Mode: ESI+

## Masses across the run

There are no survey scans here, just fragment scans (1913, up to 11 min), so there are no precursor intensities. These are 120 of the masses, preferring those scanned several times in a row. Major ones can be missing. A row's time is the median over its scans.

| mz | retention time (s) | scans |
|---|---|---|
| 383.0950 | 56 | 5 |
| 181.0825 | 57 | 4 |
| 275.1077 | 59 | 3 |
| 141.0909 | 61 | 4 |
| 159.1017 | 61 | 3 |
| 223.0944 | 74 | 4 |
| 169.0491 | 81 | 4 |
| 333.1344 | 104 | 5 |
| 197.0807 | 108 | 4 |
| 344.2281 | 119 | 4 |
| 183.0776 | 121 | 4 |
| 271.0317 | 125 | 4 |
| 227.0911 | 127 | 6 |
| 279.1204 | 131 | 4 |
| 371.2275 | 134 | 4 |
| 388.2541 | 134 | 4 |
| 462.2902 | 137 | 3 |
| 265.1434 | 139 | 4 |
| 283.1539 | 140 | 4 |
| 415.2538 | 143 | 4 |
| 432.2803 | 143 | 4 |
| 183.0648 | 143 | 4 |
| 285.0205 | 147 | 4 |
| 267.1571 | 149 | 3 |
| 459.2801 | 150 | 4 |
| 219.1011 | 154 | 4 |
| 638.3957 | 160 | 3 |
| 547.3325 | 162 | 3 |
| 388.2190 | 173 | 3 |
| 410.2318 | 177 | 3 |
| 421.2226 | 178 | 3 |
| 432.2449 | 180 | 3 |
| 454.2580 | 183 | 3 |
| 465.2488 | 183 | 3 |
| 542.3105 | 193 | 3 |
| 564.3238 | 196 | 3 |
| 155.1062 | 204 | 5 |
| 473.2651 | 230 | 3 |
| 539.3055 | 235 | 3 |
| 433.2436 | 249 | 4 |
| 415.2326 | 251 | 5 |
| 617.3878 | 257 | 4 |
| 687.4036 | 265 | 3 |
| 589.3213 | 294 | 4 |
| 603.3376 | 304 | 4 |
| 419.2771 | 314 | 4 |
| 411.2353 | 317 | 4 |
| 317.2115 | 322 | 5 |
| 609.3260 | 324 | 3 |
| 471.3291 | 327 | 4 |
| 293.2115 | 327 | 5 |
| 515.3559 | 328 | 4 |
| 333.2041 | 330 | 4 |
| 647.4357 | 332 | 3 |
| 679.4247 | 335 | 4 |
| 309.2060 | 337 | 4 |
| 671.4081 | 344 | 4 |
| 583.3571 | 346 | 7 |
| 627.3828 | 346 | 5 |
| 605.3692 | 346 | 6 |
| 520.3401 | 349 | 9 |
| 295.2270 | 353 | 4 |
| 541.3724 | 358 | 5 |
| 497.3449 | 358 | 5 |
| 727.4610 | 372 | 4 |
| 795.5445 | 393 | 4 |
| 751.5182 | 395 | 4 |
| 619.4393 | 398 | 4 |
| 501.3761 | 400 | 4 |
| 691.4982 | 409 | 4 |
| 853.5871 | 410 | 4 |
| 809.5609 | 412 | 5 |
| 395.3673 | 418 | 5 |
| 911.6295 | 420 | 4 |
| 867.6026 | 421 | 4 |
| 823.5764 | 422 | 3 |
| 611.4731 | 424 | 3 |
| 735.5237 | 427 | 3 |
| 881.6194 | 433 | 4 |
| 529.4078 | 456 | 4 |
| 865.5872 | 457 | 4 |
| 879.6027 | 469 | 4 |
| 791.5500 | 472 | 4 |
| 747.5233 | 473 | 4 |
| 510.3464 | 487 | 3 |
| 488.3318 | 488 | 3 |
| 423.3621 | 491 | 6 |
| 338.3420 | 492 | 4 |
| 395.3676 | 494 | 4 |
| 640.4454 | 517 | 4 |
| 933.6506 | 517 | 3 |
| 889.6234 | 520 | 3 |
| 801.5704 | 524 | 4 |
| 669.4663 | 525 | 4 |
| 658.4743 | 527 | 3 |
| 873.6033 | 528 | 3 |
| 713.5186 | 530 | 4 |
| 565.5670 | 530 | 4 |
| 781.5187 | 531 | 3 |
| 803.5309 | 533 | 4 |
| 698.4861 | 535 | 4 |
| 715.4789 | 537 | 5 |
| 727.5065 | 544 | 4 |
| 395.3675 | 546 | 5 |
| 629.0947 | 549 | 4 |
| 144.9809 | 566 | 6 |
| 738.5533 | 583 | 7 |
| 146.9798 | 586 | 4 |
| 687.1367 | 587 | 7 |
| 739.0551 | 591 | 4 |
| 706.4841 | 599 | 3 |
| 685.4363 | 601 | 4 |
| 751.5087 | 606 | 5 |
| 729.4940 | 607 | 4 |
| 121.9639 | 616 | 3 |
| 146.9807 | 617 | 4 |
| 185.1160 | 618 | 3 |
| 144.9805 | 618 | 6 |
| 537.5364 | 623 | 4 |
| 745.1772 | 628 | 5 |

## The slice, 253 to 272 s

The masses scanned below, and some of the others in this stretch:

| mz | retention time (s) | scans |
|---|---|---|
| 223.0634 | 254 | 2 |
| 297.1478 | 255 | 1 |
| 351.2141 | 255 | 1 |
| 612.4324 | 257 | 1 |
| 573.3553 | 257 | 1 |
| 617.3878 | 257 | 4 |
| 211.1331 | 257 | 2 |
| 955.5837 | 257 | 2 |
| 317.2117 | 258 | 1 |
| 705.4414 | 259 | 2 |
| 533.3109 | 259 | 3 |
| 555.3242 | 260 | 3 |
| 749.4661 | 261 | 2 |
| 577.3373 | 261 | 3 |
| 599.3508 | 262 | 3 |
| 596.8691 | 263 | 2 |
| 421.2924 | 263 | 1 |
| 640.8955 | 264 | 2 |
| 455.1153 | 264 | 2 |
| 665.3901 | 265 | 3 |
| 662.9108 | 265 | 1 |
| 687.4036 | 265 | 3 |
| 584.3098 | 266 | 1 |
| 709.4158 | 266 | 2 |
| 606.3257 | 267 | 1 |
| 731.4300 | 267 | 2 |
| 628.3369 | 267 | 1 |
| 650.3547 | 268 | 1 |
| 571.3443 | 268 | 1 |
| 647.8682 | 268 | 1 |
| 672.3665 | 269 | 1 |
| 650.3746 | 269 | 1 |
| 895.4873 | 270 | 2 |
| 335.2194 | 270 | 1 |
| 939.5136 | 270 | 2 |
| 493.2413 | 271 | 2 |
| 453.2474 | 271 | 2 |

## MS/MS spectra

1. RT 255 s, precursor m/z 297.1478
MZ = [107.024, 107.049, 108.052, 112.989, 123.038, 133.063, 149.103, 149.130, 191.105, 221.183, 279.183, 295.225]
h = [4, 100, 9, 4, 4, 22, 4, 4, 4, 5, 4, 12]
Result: C19H21O3+; most likely C19H20O3 as [M+H]+. No structure assigned.

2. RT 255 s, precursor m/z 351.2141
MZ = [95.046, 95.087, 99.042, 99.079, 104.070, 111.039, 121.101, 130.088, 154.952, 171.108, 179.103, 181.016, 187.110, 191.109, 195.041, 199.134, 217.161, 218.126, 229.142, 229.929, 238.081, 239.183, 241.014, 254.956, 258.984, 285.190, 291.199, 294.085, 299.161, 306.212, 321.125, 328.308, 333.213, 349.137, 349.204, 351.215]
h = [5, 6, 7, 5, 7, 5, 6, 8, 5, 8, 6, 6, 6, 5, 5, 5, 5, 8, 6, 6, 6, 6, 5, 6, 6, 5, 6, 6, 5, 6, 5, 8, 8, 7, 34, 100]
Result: Tentative composition C18H32NaO5+. This scan alone may not settle the call.

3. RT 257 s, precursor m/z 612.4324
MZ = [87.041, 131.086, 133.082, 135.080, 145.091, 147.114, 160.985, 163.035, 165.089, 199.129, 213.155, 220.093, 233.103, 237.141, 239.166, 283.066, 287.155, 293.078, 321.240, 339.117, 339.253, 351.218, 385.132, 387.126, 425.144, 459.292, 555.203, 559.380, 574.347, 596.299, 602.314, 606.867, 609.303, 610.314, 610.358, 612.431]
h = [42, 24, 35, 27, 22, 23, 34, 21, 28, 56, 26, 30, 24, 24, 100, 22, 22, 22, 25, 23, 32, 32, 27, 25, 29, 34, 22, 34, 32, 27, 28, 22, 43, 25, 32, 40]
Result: Tentative composition C30H62NO11+. This ion alone may not settle the call. Much of the strong signal is not assigned to this ion.

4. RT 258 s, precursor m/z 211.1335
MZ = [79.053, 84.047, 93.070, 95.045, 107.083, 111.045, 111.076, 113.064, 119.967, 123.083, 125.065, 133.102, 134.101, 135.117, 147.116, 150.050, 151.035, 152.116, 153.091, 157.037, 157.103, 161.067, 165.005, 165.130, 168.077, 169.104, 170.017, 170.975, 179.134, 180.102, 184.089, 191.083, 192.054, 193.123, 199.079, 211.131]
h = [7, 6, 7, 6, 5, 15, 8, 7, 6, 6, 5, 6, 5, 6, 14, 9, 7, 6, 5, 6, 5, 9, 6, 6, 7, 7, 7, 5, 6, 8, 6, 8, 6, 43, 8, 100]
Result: Neutral losses: H2O to 193.123, CH2O2 + H2O to 147.116. The ion is C12H19O3+. This scan alone may not settle the call.

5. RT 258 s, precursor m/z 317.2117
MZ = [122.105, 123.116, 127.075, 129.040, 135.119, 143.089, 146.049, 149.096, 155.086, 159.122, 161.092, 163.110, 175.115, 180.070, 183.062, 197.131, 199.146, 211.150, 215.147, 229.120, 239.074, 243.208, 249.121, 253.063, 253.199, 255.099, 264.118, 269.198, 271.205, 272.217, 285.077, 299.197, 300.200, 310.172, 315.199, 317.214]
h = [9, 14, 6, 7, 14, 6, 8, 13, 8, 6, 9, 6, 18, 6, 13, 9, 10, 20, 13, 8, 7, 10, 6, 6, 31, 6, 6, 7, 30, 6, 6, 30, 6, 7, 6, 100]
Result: Neutral losses: CH2O2 to 271.205. Fragments with one fitting formula: 149.096 C10H13O+, 127.075 C7H11O2+, 123.116 C9H15+. Formula: undetermined. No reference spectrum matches.

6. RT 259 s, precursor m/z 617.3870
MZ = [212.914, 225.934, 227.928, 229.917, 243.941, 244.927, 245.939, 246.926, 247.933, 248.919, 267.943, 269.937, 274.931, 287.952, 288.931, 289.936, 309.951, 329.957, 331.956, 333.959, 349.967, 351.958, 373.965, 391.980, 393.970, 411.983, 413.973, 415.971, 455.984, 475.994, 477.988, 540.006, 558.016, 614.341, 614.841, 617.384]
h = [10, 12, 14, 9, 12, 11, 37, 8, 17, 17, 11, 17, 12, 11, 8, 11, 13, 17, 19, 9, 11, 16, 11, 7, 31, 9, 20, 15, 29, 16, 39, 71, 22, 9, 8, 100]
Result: Tentative composition C30H58NaO11+. This scan alone may not settle the call. Much of the strong signal is not assigned to this ion.

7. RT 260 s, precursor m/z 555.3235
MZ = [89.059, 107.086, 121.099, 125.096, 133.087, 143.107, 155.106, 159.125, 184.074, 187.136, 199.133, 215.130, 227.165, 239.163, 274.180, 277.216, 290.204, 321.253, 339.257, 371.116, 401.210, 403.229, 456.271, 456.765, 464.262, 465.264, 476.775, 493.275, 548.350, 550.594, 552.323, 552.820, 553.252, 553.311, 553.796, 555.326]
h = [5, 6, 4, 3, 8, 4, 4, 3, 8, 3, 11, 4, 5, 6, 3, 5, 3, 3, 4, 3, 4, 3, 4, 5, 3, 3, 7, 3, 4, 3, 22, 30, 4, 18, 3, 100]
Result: Fragments with one fitting formula: 155.106 C9H15O2+, 125.096 C8H13O+, 89.059 C4H9O2+. Formula: undetermined. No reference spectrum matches.

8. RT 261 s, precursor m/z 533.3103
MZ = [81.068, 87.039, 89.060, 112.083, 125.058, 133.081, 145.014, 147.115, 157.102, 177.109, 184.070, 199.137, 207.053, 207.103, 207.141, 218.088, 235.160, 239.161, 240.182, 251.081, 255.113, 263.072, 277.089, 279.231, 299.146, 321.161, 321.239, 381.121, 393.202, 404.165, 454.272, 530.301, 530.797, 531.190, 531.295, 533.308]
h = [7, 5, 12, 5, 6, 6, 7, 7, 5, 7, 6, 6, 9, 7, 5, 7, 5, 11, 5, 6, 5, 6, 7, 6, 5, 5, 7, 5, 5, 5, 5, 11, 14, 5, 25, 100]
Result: Tentative composition C30H45O8+. This scan alone may not settle the call.

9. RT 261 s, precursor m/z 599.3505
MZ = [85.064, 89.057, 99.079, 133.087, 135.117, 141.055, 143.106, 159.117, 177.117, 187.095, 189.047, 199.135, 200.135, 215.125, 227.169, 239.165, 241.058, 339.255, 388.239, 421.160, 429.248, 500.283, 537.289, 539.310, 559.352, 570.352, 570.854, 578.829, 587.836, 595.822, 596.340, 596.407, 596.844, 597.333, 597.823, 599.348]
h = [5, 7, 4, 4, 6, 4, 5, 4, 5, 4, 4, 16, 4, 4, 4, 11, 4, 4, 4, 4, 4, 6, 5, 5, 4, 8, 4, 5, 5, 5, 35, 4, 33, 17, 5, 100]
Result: Fragments with one fitting formula: 159.117 C12H15+, 143.106 C8H15O2+, 135.117 C10H15+. Formula: undetermined. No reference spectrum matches.

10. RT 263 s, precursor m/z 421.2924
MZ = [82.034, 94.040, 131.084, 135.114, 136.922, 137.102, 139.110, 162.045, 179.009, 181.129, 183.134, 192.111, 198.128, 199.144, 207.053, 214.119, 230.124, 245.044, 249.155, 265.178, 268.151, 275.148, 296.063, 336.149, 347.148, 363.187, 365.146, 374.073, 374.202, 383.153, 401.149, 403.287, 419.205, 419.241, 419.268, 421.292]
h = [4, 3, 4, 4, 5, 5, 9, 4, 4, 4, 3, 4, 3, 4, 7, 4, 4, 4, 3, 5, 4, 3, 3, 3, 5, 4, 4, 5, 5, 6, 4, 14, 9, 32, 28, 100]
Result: Tentative composition C25H41O5+. This scan alone may not settle the call.

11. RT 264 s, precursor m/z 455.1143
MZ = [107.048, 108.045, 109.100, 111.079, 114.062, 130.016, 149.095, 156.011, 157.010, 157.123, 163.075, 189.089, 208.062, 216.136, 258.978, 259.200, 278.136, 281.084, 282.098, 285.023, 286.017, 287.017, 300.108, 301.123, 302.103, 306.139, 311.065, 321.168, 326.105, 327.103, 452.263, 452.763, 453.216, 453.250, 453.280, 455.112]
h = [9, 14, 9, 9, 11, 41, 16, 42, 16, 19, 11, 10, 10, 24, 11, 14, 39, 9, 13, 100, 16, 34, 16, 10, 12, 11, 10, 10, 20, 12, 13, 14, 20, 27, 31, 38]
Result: C19H24ClN4O5S+; most likely C19H23ClN4O5S as [M+H]+. No structure assigned. This scan alone may not settle the call.
Possible structures for C19H23ClN4O5S [M+H]+ (probability):
- O=C(O)CCCCCCCC(=O)Nc1ccc(S(=O)(=O)Nc2ccc(Cl)nn2)cc1 (in silico) 13%
- other 87%

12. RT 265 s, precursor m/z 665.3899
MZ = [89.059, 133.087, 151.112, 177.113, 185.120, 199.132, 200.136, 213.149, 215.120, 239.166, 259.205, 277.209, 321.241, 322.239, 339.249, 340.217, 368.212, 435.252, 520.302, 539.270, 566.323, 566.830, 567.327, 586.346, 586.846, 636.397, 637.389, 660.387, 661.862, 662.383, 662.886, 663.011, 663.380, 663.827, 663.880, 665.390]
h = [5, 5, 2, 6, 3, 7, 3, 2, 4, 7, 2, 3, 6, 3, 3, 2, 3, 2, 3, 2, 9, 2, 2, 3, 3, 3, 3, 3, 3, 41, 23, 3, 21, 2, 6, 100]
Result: Fragments with one fitting formula: 151.112 C10H15O+, 89.059 C4H9O2+. Formula: undetermined. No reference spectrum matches.

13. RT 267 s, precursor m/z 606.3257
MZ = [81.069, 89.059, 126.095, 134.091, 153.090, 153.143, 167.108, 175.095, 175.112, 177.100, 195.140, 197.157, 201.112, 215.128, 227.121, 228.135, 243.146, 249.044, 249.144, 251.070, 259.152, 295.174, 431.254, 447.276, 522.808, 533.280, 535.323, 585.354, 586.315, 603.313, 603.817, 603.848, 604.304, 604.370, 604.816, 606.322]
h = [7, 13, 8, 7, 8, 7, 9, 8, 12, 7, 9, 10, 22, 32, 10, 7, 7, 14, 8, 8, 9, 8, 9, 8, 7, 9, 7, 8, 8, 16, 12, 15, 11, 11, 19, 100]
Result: Fragments with one fitting formula: 89.059 C4H9O2+, 81.069 C6H9+. Formula: undetermined. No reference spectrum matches.

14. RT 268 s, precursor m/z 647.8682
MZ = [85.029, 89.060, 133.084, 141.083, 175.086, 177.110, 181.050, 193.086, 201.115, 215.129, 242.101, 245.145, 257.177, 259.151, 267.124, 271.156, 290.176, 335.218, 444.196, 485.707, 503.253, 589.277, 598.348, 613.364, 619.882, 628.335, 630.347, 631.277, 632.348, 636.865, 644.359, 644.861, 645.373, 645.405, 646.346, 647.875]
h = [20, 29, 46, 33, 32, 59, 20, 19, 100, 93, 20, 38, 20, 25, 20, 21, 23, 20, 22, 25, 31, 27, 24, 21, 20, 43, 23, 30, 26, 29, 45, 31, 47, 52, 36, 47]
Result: Fragments with one fitting formula: 89.060 C4H9O2+, 85.029 C4H5O2+. Formula: undetermined. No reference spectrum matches.

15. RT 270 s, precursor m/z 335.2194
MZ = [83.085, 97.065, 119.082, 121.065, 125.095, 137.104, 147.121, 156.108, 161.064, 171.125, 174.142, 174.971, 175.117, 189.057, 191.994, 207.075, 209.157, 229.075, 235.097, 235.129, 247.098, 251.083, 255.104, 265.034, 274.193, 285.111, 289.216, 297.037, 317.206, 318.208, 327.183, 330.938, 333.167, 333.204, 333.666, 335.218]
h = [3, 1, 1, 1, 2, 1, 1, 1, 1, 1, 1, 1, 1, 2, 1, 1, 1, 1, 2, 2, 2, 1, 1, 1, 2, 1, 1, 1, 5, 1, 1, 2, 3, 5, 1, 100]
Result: Assigned product ions: 317.206 C18H30NaO3+, 83.085 C6H11+. C18H32NaO4+; most likely C18H32O4 as [M+Na]+. No structure assigned.

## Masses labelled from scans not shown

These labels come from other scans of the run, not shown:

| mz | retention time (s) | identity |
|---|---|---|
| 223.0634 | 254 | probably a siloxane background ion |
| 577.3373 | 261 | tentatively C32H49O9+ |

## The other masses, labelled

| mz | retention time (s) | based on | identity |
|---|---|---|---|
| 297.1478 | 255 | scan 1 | probably C19H20O3 [M+H]+ |
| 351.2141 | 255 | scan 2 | tentatively C18H32NaO5+ |
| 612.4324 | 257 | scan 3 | tentatively C30H62NO11+ (the spectrum may be mixed) |
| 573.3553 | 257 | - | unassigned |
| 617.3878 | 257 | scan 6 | tentatively C30H58NaO11+ (the spectrum may be mixed) |
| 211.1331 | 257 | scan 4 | probably C12H19O3+ |
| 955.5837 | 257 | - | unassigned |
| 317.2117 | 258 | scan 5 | unassigned |
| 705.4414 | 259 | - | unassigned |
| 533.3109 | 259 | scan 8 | tentatively C30H45O8+ |
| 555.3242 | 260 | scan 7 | unassigned |
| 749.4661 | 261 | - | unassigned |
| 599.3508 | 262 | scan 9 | unassigned |
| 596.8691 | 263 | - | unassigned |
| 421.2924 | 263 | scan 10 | tentatively C25H41O5+ |
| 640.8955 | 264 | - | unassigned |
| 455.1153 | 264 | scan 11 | probably C19H23ClN4O5S [M+H]+ |
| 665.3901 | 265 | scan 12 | unassigned |
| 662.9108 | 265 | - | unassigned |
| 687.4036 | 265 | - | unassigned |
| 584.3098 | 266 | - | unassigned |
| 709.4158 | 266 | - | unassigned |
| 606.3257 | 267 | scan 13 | unassigned |
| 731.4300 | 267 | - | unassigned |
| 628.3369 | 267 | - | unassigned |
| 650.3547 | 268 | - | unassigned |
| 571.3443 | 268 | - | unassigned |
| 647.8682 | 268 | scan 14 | unassigned |
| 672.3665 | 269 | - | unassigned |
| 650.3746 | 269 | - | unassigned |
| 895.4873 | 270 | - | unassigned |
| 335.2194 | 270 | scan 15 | probably C18H32O4 [M+Na]+ |
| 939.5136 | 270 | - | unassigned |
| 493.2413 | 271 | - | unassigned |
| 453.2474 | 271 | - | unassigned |